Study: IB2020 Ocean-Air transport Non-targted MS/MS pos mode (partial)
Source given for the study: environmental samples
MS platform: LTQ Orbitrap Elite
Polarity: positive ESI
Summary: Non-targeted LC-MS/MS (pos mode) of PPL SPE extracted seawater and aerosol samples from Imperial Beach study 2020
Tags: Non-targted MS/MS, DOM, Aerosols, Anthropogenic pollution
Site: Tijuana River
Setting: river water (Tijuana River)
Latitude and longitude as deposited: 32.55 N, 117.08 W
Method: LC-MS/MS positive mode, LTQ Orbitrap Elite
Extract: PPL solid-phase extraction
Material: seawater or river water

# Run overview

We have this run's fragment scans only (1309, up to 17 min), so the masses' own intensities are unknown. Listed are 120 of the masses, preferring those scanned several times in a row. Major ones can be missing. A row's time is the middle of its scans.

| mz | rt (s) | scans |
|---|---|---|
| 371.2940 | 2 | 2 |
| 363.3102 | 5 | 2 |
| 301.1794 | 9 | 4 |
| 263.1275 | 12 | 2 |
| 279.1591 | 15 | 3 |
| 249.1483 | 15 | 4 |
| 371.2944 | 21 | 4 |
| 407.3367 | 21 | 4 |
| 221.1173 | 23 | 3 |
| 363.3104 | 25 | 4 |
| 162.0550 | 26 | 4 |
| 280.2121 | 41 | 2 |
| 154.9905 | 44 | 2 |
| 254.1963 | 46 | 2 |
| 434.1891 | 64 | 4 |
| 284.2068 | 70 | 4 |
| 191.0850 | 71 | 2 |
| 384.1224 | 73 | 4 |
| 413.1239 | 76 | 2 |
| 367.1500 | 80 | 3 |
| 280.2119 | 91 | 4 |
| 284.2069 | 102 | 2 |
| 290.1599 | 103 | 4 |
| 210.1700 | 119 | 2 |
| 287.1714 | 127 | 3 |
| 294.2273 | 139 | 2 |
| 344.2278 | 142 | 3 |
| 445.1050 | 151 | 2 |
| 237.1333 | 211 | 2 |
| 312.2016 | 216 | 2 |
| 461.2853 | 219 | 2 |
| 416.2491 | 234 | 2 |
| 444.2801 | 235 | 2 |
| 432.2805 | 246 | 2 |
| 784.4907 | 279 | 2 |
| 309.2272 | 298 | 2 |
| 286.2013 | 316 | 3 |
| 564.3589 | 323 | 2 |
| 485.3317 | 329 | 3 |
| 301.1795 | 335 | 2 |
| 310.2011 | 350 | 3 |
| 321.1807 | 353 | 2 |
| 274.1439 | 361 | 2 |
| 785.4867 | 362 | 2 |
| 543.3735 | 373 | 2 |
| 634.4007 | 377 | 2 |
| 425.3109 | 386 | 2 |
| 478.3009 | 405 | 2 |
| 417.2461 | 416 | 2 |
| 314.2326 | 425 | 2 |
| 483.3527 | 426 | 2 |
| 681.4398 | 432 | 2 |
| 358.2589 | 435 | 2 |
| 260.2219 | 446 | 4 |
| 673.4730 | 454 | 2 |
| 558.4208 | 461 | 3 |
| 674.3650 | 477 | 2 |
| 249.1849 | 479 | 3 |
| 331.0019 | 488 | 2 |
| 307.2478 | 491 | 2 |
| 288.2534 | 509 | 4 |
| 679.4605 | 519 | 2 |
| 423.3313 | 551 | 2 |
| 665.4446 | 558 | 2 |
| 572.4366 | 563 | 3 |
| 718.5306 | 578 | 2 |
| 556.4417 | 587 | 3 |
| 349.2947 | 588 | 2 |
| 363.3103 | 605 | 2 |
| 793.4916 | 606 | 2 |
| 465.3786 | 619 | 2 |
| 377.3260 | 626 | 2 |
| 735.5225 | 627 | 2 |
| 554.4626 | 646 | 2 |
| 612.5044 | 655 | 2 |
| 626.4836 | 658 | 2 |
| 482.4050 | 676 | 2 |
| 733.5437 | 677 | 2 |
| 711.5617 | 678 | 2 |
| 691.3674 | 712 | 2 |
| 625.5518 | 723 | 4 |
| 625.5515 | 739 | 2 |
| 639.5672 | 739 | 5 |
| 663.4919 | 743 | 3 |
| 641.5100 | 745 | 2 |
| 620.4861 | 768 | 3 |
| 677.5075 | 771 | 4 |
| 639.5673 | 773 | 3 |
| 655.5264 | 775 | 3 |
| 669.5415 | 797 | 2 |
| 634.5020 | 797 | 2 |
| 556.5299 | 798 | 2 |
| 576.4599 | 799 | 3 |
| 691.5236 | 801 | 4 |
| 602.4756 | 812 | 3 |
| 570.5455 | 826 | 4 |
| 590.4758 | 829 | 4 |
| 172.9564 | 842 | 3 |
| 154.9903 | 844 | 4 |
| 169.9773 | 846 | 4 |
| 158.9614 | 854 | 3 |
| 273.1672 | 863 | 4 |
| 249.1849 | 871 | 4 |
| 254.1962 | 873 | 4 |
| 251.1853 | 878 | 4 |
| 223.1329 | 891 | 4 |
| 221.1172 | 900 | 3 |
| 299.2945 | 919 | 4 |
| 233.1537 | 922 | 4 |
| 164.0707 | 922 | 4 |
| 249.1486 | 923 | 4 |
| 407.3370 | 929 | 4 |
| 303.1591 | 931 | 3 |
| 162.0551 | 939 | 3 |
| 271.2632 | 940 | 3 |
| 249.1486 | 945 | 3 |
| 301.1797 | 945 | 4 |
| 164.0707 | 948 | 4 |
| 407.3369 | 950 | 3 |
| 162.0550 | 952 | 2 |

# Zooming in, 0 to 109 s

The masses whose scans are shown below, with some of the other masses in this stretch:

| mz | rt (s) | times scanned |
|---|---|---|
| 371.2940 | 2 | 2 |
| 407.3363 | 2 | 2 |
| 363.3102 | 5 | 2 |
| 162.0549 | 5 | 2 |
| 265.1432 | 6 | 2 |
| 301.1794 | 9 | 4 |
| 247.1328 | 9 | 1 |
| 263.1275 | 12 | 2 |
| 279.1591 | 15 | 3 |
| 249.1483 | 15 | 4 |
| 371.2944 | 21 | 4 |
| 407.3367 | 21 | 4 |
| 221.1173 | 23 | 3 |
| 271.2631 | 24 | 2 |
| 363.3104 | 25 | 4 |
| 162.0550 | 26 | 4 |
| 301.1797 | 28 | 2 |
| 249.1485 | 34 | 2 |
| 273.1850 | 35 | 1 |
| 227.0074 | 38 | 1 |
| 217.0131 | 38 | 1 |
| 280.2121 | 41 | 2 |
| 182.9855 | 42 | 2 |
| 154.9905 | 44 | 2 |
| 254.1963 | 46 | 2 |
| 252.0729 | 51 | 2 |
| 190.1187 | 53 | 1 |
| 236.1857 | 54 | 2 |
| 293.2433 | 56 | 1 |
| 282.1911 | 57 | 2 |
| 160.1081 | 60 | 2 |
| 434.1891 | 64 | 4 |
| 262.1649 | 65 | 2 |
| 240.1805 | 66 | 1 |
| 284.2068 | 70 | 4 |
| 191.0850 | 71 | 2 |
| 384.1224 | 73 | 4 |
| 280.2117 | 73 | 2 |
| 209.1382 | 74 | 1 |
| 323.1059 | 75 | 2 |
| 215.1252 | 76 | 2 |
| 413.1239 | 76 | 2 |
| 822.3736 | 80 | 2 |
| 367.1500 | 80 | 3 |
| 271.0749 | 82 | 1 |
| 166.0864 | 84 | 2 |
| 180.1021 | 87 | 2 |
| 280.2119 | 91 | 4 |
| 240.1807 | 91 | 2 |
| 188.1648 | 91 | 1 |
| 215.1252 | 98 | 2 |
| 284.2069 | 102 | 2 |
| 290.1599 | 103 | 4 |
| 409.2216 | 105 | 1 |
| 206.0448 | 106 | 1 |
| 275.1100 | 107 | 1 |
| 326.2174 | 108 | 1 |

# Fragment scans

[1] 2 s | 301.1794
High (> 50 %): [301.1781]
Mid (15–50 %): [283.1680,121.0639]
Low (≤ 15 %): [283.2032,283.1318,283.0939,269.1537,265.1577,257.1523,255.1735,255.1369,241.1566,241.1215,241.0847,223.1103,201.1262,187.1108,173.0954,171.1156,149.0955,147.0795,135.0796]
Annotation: The ion is C19H25O3+.

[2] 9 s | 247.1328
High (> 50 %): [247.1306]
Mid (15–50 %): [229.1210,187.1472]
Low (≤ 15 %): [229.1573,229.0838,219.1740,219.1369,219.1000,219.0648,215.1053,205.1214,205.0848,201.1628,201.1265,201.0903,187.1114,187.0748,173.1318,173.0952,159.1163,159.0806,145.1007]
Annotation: The ion is C15H19O3+.

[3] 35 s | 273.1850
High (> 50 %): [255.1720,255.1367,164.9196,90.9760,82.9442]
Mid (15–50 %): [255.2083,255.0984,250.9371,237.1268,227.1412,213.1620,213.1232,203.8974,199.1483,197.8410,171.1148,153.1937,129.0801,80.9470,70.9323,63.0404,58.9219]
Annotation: Neutral losses: C2H6O to 227.1412, C2H4O2 to 213.1620. Best ion formula, uncertain: C18H25O2+.

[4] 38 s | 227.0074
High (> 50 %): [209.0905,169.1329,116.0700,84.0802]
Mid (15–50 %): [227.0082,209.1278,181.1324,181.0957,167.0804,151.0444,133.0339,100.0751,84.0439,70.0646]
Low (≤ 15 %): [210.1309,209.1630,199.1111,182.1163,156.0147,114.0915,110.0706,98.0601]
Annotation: Formula: undetermined. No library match.

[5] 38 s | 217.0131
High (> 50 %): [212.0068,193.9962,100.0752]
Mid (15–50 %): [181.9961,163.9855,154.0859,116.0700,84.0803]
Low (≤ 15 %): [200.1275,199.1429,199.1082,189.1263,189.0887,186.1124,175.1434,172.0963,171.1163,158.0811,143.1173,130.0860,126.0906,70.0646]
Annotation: Formula: undetermined. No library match.

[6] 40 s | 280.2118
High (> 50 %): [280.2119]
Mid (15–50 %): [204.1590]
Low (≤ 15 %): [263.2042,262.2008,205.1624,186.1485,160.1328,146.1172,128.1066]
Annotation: Ion C13H30NO5+, likely [M+H]+ of C13H29NO5; structure open.

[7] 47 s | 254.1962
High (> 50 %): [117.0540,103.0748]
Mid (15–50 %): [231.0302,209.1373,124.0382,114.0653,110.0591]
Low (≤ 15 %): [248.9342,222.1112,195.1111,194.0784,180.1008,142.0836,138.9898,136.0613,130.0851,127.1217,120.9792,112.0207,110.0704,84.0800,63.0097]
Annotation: The ion is C11H28NO5+. Another ion of the same compound would help confirm this.

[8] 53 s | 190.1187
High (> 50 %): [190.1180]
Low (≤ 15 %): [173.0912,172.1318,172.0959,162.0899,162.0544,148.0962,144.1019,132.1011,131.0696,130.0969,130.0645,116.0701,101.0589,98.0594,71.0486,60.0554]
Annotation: Ion C7H16N3O3+, likely [M+H]+ of C7H15N3O3; structure open.
Structure candidates for C7H15N3O3 [M+H]+, most likely first: COC(=O)C(O)CCCNC(=N)N (in silico): 0.08 | N=C(N)NCCCC(O)CC(=O)O (in silico): 0.06 | COC(CCCNC(=N)N)C(=O)O (in silico): 0.03 | something else: 0.83

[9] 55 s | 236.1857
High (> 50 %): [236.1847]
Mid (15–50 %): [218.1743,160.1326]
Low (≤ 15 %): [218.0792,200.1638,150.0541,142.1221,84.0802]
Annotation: Ion C11H26NO4+, likely [M+H]+ of C11H25NO4; structure open. Class: Organooxygen compounds.

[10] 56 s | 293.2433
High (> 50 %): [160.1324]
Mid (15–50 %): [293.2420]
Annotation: [M+H]+ of C14H32N2O4, probably Edetol, CC(O)CN(CCN(CC(C)O)CC(C)O)CC(C)O.
Structure candidates for C14H32N2O4 [M+H]+, most likely first: Edetol, CC(O)CN(CCN(CC(C)O)CC(C)O)CC(C)O: 0.90 | something else: 0.10

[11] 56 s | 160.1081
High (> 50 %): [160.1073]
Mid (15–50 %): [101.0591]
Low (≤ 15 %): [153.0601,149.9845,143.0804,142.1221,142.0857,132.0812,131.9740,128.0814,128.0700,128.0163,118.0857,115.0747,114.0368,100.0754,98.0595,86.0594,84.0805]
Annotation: Ion C6H14N3O2+, likely [M+H]+ of C6H13N3O2; structure open. Class: Carboxylic acids and derivatives.
Structure candidates for C6H13N3O2 [M+H]+, most likely first: Guanidinobutyric acid methyl ester, COC(=O)CCCNC(=N)N: 0.36 | delta-guanidinovaleric acid, N=C(N)NCCCCC(=O)O: 0.07 | something else: 0.57

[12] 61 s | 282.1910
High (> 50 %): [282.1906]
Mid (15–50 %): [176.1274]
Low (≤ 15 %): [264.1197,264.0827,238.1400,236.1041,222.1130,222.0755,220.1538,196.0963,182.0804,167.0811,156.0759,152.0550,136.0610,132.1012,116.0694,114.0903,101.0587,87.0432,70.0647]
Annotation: Best ion formula, uncertain: C12H28NO6+.

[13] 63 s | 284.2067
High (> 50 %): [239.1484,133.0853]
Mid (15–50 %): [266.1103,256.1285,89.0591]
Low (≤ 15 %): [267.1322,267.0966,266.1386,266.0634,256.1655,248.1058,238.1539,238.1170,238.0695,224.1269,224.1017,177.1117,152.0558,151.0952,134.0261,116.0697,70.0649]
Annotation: Neutral losses: C2H7N to 239.1484. Ion C12H30NO6+, likely [M+NH4]+ of C12H26O6; structure open. Class: Organooxygen compounds. A better scan would help confirm this.
Structure candidates for C12H26O6 [M+NH4]+, most likely first: 3,6,9,12,15-Pentaoxaheptadecan-1-ol, CCOCCOCCOCCOCCOCCO: 0.49 | something else: 0.51

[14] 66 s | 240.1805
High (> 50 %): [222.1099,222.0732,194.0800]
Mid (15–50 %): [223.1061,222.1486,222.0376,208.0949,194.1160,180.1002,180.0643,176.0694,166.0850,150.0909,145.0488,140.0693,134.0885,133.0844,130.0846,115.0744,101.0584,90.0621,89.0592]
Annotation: The ion is C10H26NO5+. A better scan would help confirm this.

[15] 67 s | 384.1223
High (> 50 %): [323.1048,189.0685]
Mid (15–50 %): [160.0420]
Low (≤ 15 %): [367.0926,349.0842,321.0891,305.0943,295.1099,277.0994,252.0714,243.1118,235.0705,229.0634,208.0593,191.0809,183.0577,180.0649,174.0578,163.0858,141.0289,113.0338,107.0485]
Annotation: Tentatively amoxicilloic acid, CC1(C)SC(C(NC(=O)C(N)c2ccc(O)cc2)C(=O)O)NC1C(=O)O or a related isomer (C16H21N3O6S, [M+H]+). Class: Carboxylic acids and derivatives.

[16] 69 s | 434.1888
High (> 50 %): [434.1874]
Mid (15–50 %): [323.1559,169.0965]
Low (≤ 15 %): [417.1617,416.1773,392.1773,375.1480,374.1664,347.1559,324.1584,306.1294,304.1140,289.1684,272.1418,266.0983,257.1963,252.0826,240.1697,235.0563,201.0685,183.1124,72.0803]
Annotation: Neutral losses: H2O to 416.1773, C2H2O to 392.1773, C2H4O2 to 374.1664. By mass alone: 169.0965 C8H13N2O2+, 72.0803 C4H10N+. Formula candidates: C25H28N3O2S+ 0.38. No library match.

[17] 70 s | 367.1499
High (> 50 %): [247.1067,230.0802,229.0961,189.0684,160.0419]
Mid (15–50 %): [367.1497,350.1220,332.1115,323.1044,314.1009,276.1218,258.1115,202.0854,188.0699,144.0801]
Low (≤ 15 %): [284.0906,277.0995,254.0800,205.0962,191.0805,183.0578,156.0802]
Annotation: Neutral losses: NH3 to 350.1220, H2O + NH3 to 332.1115, C6H10O5 to 205.0962. Likely Tryptophan 2-C-mannoside, NC(Cc1c(C2OC(CO)C(O)C(O)C2O)[nH]c2ccccc12)C(=O)O or a close isomer (C17H22N2O7, [M+H]+).
Structure candidates for C17H22N2O7 [M+H]+, most likely first: Tryptophan 2-C-mannoside, NC(Cc1c(C2OC(CO)C(O)C(O)C2O)[nH]c2ccccc12)C(=O)O: 0.37 | something else: 0.63

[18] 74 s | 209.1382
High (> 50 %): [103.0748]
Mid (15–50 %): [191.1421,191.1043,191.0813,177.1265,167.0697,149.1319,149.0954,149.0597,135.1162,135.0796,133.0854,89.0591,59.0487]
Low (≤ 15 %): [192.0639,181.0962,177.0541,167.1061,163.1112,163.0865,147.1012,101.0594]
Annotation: By mass alone: 147.1012 C7H15O3+, 133.0854 C6H13O3+, 103.0748 C5H11O2+, 89.0591 C4H9O2+, 59.0487 C3H7O+. Possible markers: 133.0854 (polyethylene glycol unit), 89.0591 (polyethylene glycol unit). Formula: undetermined. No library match.

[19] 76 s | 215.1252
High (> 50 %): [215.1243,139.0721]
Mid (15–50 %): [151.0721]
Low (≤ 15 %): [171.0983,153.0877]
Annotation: Tentatively 2-N,4-N-bis(methoxymethyl)-1,3,5-triazine-2,4,6-triamine, COCNc1nc(N)nc(NCOC)n1 or a related isomer (C7H14N6O2, [M+H]+).

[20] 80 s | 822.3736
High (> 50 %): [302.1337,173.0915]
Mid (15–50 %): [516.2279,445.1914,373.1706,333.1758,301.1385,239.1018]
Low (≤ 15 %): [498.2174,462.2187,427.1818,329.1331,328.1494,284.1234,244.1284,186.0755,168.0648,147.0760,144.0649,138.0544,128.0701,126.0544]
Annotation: Best ion formula, uncertain: C33H56N7O17+.

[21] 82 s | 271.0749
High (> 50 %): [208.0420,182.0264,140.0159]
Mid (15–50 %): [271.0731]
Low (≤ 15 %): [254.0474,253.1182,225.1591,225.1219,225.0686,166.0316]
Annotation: [M+H]+ of C11H14N2O4S, probably 3-(Cystein-S-yl)paracetamol, CC(=O)Nc1ccc(O)c(SCC(N)C(=O)O)c1. Class: Carboxylic acids and derivatives.
Structure candidates for C11H14N2O4S [M+H]+, most likely first: 3-(Cystein-S-yl)paracetamol, CC(=O)Nc1ccc(O)c(SCC(N)C(=O)O)c1: 0.75 | something else: 0.25

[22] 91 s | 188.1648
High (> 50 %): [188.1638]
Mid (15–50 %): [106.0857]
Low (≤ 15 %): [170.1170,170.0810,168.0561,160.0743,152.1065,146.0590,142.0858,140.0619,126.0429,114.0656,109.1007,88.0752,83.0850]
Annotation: Tentatively Cyclohexyldiethanolamine, OCCN(CCO)C1CCCCC1 (C10H21NO2, [M+H]+). Class: Organonitrogen compounds.
Structure candidates for C10H21NO2 [M+H]+, most likely first: Cyclohexyldiethanolamine, OCCN(CCO)C1CCCCC1: 0.65 | something else: 0.35

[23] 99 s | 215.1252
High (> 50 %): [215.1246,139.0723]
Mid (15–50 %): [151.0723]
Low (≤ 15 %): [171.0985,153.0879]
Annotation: Tentatively 2-N,4-N-bis(methoxymethyl)-1,3,5-triazine-2,4,6-triamine, COCNc1nc(N)nc(NCOC)n1 or a related isomer (C7H14N6O2, [M+H]+).

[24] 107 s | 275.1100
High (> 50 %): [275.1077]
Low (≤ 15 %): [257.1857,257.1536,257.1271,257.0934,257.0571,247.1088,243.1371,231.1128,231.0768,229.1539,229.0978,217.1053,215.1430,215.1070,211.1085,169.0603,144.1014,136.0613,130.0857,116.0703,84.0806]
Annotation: By mass alone: 169.0603 C7H9N2O3+, 144.1014 C7H14NO2+, 136.0613 C5H6N5+, 130.0857 C6H12NO2+, 84.0806 C5H10N+. Possible markers: 136.0613 (protonated adenine), 84.0806 (lysine or pipecolate immonium). Formula: undetermined. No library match.

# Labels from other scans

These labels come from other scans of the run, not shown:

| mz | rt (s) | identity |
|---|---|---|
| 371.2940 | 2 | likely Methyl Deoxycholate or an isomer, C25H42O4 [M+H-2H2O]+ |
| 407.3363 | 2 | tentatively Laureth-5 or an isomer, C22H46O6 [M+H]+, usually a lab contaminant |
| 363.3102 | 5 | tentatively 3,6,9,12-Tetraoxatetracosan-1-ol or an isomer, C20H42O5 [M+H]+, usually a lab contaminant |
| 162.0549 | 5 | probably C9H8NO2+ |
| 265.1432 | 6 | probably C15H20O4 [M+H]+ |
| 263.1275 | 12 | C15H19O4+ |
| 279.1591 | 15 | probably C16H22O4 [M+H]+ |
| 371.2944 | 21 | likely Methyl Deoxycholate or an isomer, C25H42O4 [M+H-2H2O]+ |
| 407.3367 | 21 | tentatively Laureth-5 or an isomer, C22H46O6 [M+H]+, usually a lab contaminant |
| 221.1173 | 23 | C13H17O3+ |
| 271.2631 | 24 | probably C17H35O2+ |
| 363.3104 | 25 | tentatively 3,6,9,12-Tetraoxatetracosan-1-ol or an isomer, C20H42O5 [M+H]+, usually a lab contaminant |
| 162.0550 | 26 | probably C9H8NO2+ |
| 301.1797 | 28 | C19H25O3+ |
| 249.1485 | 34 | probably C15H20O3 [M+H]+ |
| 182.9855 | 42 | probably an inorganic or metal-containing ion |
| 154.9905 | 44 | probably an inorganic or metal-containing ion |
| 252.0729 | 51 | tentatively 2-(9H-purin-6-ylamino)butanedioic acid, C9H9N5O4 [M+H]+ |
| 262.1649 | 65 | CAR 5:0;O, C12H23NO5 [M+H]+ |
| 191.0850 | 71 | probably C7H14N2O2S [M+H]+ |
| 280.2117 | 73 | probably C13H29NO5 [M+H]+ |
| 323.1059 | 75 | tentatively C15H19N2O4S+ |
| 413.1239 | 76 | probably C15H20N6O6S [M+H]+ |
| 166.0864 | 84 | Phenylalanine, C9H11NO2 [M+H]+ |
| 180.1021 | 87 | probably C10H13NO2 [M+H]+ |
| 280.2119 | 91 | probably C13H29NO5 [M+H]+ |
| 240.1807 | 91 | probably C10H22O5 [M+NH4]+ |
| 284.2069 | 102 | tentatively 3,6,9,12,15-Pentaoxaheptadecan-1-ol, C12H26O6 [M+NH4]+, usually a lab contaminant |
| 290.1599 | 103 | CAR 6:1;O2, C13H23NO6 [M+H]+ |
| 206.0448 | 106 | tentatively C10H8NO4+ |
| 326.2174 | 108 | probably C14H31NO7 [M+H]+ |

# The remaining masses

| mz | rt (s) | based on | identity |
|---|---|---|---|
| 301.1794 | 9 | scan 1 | C19H25O3+ |
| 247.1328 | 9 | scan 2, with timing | probably [M+H-H2O]+ of the molecule that gives 265.1432 (C15H20O4) |
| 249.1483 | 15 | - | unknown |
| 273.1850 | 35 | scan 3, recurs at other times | tentatively C18H25O2+ (perhaps background, or a peak's tail) |
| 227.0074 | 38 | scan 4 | unknown |
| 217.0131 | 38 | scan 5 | unknown |
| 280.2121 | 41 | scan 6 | probably C13H29NO5 [M+H]+ |
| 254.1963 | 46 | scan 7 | probably C11H28NO5+ |
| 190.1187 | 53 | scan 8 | probably C7H15N3O3 [M+H]+ |
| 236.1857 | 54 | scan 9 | probably C11H25NO4 [M+H]+ |
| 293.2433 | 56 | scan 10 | likely Edetol, C14H32N2O4 [M+H]+, usually a lab contaminant |
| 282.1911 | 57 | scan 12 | tentatively C12H28NO6+ |
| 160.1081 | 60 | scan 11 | probably C6H13N3O2 [M+H]+ |
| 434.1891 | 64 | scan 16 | unknown |
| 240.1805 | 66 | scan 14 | probably C10H26NO5+ |
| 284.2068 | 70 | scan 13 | probably C12H26O6 [M+NH4]+ |
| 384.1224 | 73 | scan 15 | tentatively amoxicilloic acid or an isomer, C16H21N3O6S [M+H]+ |
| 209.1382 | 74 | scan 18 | unknown |
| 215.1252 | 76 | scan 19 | tentatively 2-N,4-N-bis(methoxymethyl)-1,3,5-triazine-2,4,6-triamine or an isomer, C7H14N6O2 [M+H]+, usually a lab contaminant |
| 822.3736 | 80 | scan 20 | tentatively C33H56N7O17+ |
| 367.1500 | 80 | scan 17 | likely Tryptophan 2-C-mannoside or an isomer, C17H22N2O7 [M+H]+ |
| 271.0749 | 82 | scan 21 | likely 3-(Cystein-S-yl)paracetamol, C11H14N2O4S [M+H]+ |
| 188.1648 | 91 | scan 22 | tentatively Cyclohexyldiethanolamine, C10H21NO2 [M+H]+, usually a lab contaminant |
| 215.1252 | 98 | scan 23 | tentatively 2-N,4-N-bis(methoxymethyl)-1,3,5-triazine-2,4,6-triamine or an isomer, C7H14N6O2 [M+H]+, usually a lab contaminant |
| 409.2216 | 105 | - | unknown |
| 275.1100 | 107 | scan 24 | unknown |

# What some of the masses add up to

- At 6 s, 2 masses probably come from one molecule, C15H20O4: 265.1432 [M+H]+ and 247.1328 [M+H-H2O]+.